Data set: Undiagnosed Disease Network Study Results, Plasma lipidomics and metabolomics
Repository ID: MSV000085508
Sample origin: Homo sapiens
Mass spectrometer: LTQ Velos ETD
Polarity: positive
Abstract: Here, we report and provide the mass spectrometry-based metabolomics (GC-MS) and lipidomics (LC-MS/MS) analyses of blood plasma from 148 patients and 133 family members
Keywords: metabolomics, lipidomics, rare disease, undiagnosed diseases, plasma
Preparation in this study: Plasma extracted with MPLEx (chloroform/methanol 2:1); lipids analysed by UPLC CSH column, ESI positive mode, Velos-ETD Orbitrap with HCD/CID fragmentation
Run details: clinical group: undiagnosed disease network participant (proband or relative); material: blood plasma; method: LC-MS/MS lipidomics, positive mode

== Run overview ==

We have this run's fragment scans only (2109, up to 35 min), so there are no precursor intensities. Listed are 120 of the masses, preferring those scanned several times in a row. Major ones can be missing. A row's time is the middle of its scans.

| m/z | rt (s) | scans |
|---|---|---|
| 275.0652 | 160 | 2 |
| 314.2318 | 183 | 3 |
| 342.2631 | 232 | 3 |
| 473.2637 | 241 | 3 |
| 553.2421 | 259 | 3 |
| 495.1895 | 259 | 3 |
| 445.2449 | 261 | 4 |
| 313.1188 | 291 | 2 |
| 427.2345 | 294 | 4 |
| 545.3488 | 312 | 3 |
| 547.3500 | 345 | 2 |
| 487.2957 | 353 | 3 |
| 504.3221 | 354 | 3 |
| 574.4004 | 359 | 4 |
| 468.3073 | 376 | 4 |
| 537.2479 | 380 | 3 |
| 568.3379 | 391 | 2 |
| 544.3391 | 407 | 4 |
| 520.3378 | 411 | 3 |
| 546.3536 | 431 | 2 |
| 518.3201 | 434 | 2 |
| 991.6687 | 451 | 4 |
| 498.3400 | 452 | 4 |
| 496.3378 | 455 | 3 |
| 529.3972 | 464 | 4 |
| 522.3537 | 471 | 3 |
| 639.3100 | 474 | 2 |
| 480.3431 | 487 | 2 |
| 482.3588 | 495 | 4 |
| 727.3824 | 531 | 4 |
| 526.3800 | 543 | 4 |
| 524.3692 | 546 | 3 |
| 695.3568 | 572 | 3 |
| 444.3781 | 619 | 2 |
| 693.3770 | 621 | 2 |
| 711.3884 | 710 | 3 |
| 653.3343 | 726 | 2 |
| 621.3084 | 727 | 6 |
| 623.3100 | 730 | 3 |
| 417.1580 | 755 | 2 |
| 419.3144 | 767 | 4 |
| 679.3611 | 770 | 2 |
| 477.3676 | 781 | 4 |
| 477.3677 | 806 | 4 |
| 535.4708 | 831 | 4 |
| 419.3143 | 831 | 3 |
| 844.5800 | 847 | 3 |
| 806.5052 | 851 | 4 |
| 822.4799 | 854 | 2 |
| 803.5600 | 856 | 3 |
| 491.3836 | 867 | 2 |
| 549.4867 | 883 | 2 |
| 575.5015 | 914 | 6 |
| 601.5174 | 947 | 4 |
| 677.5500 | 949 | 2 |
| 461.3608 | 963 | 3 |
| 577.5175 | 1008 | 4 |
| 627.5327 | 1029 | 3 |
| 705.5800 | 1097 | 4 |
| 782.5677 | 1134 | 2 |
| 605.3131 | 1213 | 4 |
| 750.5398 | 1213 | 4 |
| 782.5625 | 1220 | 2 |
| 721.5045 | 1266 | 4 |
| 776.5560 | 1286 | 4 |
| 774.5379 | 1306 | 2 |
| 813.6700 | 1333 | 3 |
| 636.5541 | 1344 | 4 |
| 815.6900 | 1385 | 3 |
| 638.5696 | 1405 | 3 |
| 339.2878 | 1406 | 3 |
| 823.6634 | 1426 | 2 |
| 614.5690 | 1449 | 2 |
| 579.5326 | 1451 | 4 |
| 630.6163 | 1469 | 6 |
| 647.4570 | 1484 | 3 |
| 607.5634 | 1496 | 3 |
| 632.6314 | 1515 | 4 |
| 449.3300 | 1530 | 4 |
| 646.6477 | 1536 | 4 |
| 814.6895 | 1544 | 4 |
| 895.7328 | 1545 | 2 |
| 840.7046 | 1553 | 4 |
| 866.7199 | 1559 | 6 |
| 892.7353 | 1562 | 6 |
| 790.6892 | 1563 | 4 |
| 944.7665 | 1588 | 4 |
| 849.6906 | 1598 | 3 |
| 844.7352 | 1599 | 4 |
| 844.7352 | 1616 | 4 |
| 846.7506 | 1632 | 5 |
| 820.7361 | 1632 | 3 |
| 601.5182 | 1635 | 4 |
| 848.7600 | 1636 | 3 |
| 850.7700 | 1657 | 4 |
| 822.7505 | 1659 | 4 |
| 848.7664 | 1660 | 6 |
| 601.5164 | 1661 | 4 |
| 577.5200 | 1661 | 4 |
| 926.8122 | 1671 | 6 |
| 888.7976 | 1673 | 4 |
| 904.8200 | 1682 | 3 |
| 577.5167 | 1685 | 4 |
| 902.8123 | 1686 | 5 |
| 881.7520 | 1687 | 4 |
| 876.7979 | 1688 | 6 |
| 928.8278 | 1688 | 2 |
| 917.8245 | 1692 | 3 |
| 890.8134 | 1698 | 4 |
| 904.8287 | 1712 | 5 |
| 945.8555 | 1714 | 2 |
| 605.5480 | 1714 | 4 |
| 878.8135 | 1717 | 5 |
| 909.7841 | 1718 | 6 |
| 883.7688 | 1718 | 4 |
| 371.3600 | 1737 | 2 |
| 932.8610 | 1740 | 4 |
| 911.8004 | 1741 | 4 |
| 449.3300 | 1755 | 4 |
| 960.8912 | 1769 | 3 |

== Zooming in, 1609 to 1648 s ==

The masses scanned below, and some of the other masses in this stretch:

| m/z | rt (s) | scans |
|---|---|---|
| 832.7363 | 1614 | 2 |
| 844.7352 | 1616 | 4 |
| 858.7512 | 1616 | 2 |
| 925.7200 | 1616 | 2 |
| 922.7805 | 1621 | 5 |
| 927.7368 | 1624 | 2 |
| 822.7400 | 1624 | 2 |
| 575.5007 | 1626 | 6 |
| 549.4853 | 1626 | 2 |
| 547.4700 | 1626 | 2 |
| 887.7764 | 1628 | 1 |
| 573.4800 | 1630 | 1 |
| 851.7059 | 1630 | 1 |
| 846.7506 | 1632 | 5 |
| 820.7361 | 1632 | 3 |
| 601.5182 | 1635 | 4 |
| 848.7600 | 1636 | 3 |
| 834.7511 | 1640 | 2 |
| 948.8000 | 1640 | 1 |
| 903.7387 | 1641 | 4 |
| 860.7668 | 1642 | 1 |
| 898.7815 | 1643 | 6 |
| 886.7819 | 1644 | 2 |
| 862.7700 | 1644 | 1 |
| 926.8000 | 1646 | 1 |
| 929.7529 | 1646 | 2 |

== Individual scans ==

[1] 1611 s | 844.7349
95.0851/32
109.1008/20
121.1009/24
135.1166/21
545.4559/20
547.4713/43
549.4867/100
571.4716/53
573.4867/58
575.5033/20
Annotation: triacylglycerol; TG 50:4; C53H94O6; [M+NH4]+.
Peak assignments: 575.5033 C37H67O4+ | 573.4867 C37H65O4+ | 571.4716 C37H63O4+ | 549.4867 C35H65O4+ | 547.4713 C35H63O4+ | 545.4559 C35H61O4+ | 135.1166 C10H15+ | 121.1009 C9H13+ | 109.1008 C8H13+ | 95.0851 C7H11+

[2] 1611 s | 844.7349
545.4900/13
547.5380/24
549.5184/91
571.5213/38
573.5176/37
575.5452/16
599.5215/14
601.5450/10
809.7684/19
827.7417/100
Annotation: Composition C53H98NO6+; not identified further. This scan alone may not settle the call.

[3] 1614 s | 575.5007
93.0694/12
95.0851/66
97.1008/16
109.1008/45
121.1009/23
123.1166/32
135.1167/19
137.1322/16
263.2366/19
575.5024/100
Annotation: Composition C37H67O4+; not identified further. (p = 0.99).
Peak assignments: 575.5024 C37H67O4+ precursor | 263.2366 C18H31O+ | 137.1322 C10H17+ | 135.1167 C10H15+ | 123.1166 C9H15+ | 121.1009 C9H13+ | 109.1008 C8H13+ | 97.1008 C7H13+ | 95.0851 C7H11+ | 93.0694 C7H9+

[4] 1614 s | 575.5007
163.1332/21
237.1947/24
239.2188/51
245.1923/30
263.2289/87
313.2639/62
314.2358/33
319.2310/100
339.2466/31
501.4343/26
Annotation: Composition C37H67O4+; not identified further. This scan alone may not settle the call.

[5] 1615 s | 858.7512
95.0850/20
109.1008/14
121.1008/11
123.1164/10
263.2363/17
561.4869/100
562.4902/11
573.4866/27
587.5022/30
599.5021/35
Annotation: Lipid: TG 51:4 (C54H96O6, [M+NH4]+). Only the total of carbons and double bonds is known.
Peak assignments: 599.5021 C39H67O4+ | 587.5022 C38H67O4+ | 573.4866 C37H65O4+ | 561.4869 C36H65O4+ | 263.2363 C18H31O+ | 123.1164 C9H15+ | 121.1008 C9H13+ | 109.1008 C8H13+ | 95.0850 C7H11+

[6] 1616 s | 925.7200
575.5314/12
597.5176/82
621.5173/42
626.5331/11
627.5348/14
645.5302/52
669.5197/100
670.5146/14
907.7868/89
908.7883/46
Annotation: Composition C59H98NaO6+; not identified further. This scan alone may not settle the call.

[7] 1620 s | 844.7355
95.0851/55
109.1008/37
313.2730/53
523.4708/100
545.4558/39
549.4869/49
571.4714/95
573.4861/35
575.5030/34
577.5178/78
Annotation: Lipid: TG 50:4 (C53H94O6, [M+NH4]+). Only the total of carbons and double bonds is known.
Peak assignments: 577.5178 C37H69O4+ | 575.5030 C37H67O4+ | 573.4861 C37H65O4+ | 571.4714 C37H63O4+ | 549.4869 C35H65O4+ | 545.4558 C35H61O4+ | 523.4708 C33H63O4+ | 313.2730 C19H37O3+ | 109.1008 C8H13+ | 95.0851 C7H11+

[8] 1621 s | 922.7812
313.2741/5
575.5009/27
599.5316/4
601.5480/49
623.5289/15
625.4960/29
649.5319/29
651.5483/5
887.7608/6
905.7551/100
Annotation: Likely formula C59H100O6 ([M+NH4]+, ion C59H104NO6+). (p = 1.00).
Peak assignments: 905.7551 C59H101O6+ (NH3 lost) | 575.5009 C37H67O4+ | 313.2741 C19H37O3+

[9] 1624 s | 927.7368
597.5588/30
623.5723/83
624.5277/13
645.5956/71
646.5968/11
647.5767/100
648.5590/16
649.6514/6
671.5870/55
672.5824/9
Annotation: Appears at about the same time as scan 8, and the two masses fit one molecule, C59H100O6, as [M+NH4]+ there and [M+Na]+ here. The ion is then C59H100NaO6+.
Peak assignments: 647.5767 C45H75O2+

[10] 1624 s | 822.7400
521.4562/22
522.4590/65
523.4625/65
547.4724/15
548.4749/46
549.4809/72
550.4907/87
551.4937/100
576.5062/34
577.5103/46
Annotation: Tentative composition C51H98NO6+. What was isolated is the M+2 isotope of that ion.

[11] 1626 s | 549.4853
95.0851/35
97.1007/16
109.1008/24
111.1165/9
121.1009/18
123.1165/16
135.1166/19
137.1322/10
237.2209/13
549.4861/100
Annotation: Composition C35H65O4+; not identified further. (p = 0.99).
Peak assignments: 549.4861 C35H65O4+ precursor | 237.2209 C16H29O+ | 137.1322 C10H17+ | 135.1166 C10H15+ | 123.1165 C9H15+ | 121.1009 C9H13+ | 111.1165 C8H15+ | 109.1008 C8H13+ | 97.1007 C7H13+ | 95.0851 C7H11+

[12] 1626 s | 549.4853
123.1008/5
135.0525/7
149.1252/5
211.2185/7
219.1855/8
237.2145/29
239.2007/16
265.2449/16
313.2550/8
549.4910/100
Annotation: Formula: undetermined. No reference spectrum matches.

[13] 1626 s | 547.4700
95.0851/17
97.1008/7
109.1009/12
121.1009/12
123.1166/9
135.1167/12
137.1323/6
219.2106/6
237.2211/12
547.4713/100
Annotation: Composition C35H63O4+; not identified further. (p = 0.97).
Peak assignments: 547.4713 C35H63O4+ precursor | 237.2211 C16H29O+ | 219.2106 C16H27+ | 137.1323 C10H17+ | 135.1167 C10H15+ | 123.1166 C9H15+ | 121.1009 C9H13+ | 109.1009 C8H13+ | 97.1008 C7H13+ | 95.0851 C7H11+

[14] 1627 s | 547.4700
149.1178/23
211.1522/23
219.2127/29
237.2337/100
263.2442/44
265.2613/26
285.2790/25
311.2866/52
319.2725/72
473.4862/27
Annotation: Composition C35H63O4+; not identified further. This scan alone may not settle the call. Much of the strong signal is not assigned to this ion.

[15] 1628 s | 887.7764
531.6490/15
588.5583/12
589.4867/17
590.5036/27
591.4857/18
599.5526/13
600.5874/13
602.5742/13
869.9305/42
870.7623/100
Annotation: Tentative composition C55H103N2O6+. This ion alone may not settle the call.

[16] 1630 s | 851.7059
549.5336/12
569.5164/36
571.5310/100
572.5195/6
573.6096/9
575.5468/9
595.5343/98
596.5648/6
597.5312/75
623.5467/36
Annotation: Composition C53H96NaO6+; not identified further. This scan alone may not settle the call.

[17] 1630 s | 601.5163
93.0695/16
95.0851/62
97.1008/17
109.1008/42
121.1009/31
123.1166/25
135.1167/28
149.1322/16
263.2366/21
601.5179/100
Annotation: Tentative composition C39H69O4+. (p = 0.85).
Peak assignments: 601.5179 C39H69O4+ precursor | 263.2366 C18H31O+ | 149.1322 C11H17+ | 135.1167 C10H15+ | 123.1166 C9H15+ | 121.1009 C9H13+ | 109.1008 C8H13+ | 97.1008 C7H13+ | 95.0851 C7H11+ | 93.0695 C7H9+

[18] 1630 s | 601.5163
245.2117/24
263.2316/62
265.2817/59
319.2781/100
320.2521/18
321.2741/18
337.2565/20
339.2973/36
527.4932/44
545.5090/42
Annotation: Tentative composition C39H69O4+. Much of the strong signal is not assigned to this ion.

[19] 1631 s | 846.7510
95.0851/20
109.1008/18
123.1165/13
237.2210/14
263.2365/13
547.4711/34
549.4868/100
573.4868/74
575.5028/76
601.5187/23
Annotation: Lipid: TG 50:3 (C53H96O6, [M+NH4]+). Only the total of carbons and double bonds is known.
Peak assignments: 601.5187 C39H69O4+ | 575.5028 C37H67O4+ | 573.4868 C37H65O4+ | 549.4868 C35H65O4+ | 547.4711 C35H63O4+ | 263.2365 C18H31O+ | 237.2210 C16H29O+ | 123.1165 C9H15+ | 109.1008 C8H13+ | 95.0851 C7H11+

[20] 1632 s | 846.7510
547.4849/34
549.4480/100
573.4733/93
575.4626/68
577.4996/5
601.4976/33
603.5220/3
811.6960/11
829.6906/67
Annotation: Tentative composition C53H100NO6+.

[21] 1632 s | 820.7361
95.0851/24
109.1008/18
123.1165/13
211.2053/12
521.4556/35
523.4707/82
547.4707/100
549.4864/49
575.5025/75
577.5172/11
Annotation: Lipid: TG 48:2 (C51H94O6, [M+NH4]+).
Peak assignments: 577.5172 C37H69O4+ | 575.5025 C37H67O4+ | 549.4864 C35H65O4+ | 547.4707 C35H63O4+ | 523.4707 C33H63O4+ | 521.4556 C33H61O4+ | 211.2053 C14H27O+ | 123.1165 C9H15+ | 109.1008 C8H13+ | 95.0851 C7H11+

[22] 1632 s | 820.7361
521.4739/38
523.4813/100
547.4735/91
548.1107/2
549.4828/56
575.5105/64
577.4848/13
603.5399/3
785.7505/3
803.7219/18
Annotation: Composition C51H98NO6+; not identified further.

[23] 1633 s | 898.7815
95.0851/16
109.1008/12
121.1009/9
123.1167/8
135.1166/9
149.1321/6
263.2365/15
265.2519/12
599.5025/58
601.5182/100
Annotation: triacylglycerol; TG 54:5; C57H100O6; [M+NH4]+. Only the total of carbons and double bonds is known.
Peak assignments: 601.5182 C39H69O4+ | 599.5025 C39H67O4+ | 265.2519 C18H33O+ | 263.2365 C18H31O+ | 149.1321 C11H17+ | 135.1166 C10H15+ | 123.1167 C9H15+ | 121.1009 C9H13+ | 109.1008 C8H13+ | 95.0851 C7H11+

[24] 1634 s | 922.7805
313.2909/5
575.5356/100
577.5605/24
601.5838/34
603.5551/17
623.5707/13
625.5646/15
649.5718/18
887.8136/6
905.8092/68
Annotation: Tentative composition C59H104NO6+.

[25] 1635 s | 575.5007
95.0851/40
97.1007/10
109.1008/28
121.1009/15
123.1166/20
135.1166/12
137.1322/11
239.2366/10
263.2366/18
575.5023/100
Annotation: Composition C37H67O4+; not identified further. (p = 0.99).
Peak assignments: 575.5023 C37H67O4+ precursor | 263.2366 C18H31O+ | 239.2366 C16H31O+ | 137.1322 C10H17+ | 135.1166 C10H15+ | 123.1166 C9H15+ | 121.1009 C9H13+ | 109.1008 C8H13+ | 97.1007 C7H13+ | 95.0851 C7H11+

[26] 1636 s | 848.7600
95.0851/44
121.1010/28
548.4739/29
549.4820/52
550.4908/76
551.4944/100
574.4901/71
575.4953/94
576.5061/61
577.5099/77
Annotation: Composition C53H100NO6+; not identified further. What was isolated is the M+2 isotope of that ion.

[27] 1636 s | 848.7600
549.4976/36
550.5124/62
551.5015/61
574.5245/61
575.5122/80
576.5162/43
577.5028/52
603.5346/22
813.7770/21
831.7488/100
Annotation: Tentative composition C53H100NO6+. What was isolated is the M+2 isotope of that ion.

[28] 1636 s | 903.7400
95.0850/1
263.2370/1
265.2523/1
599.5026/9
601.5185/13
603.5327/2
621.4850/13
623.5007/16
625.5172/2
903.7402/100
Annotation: Appears at about the same time as scan 23, and together they fit one molecule, C57H100O6, as [M+NH4]+ there and [M+Na]+ here. So this ion is probably C57H100NaO6+.
Peak assignments: 903.7402 C57H100NaO6+ precursor | 601.5185 C39H69O4+ | 599.5026 C39H67O4+ | 265.2523 C18H33O+ | 263.2370 C18H31O+ | 95.0850 C7H11+

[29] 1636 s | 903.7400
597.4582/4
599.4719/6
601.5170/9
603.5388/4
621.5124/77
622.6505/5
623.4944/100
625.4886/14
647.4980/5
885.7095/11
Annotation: Appears at about the same time as scan 23, and the two masses fit one molecule, C57H100O6, as [M+NH4]+ there and [M+Na]+ here. So this ion is probably C57H100NaO6+.

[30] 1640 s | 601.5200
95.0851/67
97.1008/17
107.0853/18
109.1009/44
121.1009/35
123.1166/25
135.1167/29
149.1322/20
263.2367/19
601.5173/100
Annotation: Likely formula C39H70O5 ([M+H-H2O]+, ion C39H69O4+). (p = 0.84).
Peak assignments: 601.5173 C39H69O4+ precursor | 263.2367 C18H31O+ | 149.1322 C11H17+ | 135.1167 C10H15+ | 123.1166 C9H15+ | 121.1009 C9H13+ | 109.1009 C8H13+ | 107.0853 C8H11+ | 97.1008 C7H13+ | 95.0851 C7H11+

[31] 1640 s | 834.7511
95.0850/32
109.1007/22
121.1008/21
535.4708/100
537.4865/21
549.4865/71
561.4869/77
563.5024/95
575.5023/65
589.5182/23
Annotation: Lipid: TG 49:2 (C52H96O6, [M+NH4]+). Sum composition; the individual chains are not resolved.
Peak assignments: 589.5182 C38H69O4+ | 575.5023 C37H67O4+ | 563.5024 C36H67O4+ | 561.4869 C36H65O4+ | 549.4865 C35H65O4+ | 537.4865 C34H65O4+ | 535.4708 C34H63O4+ | 121.1008 C9H13+ | 109.1007 C8H13+ | 95.0850 C7H11+

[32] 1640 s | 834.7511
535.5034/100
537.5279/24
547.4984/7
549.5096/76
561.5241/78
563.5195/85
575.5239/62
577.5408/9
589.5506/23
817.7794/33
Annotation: Composition C52H100NO6+; not identified further. This scan alone may not settle the call.

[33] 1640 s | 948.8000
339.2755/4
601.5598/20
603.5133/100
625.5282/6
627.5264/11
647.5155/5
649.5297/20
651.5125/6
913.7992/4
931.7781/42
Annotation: Tentative composition C61H106NO6+.
Peak assignments: 603.5133 C42H67O2+

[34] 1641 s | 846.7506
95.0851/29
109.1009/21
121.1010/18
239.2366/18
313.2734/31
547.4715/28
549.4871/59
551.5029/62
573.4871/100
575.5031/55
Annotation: triacylglycerol; TG 50:3; C53H96O6; [M+NH4]+. Only the total of carbons and double bonds is known.
Peak assignments: 575.5031 C37H67O4+ | 573.4871 C37H65O4+ | 551.5029 C35H67O4+ | 549.4871 C35H65O4+ | 547.4715 C35H63O4+ | 313.2734 C19H37O3+ | 239.2366 C16H31O+ | 121.1010 C9H13+ | 109.1009 C8H13+ | 95.0851 C7H11+

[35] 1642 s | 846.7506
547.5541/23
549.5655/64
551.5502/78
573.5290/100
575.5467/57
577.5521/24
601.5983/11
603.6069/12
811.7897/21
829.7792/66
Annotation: Tentative composition C53H100NO6+.

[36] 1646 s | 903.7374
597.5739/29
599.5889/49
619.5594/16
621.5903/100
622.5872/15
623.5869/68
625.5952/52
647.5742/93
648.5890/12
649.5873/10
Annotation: This mass peaks at the same time as that of scan 23, and together they fit one molecule, C57H100O6, as [M+NH4]+ there and [M+Na]+ here. So this ion is probably C57H100NaO6+.

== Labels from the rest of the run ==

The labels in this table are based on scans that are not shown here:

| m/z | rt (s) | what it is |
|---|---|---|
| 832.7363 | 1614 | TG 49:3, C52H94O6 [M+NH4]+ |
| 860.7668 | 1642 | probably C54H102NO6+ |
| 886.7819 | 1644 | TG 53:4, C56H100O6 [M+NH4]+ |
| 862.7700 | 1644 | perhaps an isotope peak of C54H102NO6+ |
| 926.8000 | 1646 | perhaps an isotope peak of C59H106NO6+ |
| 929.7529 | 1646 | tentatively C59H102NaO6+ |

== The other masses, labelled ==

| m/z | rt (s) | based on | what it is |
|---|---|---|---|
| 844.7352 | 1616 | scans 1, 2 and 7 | TG 50:4, C53H94O6 [M+NH4]+ |
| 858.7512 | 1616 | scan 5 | TG 51:4, C54H96O6 [M+NH4]+ |
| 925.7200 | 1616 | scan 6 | probably C59H98NaO6+ |
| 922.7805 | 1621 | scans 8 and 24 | probably C59H100O6 [M+NH4]+ |
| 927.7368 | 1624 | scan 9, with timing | probably [M+Na]+ of the molecule that gives 922.7805 (C59H100O6) |
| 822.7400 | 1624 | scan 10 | perhaps an isotope peak of C51H98NO6+ |
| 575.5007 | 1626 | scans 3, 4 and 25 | C37H67O4+ |
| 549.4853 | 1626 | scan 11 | C35H65O4+ |
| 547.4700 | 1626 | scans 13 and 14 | C35H63O4+ |
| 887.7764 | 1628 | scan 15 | tentatively C55H103N2O6+ |
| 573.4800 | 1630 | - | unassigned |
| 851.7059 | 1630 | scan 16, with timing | probably [M+Na]+ of the molecule that gives 846.7506 (TG 50:3) |
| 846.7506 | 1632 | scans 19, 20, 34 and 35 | TG 50:3, C53H96O6 [M+NH4]+ |
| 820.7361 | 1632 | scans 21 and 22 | TG 48:2, C51H94O6 [M+NH4]+ |
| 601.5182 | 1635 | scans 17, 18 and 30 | probably C39H70O5 [M+H-H2O]+ |
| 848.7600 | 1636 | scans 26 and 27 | perhaps an isotope peak of C53H100NO6+ |
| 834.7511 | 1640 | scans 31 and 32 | TG 49:2, C52H96O6 [M+NH4]+ |
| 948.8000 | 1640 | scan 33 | tentatively C61H106NO6+ |
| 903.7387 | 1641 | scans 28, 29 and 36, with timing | probably [M+Na]+ of the molecule that gives 898.7815 (TG 54:5) |
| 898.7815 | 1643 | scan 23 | TG 54:5, C57H100O6 [M+NH4]+ |

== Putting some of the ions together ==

- At 1621 s, 2 masses probably come from one molecule, C59H100O6: 922.7805 [M+NH4]+ and 927.7368 [M+Na]+.
- At 1632 s, 2 masses probably come from one molecule, TG 50:3 (C53H96O6): 846.7506 [M+NH4]+ and 851.7059 [M+Na]+.
- At 1643 s, 2 masses probably come from one molecule, TG 54:5 (C57H100O6): 898.7815 [M+NH4]+ and 903.7387 [M+Na]+.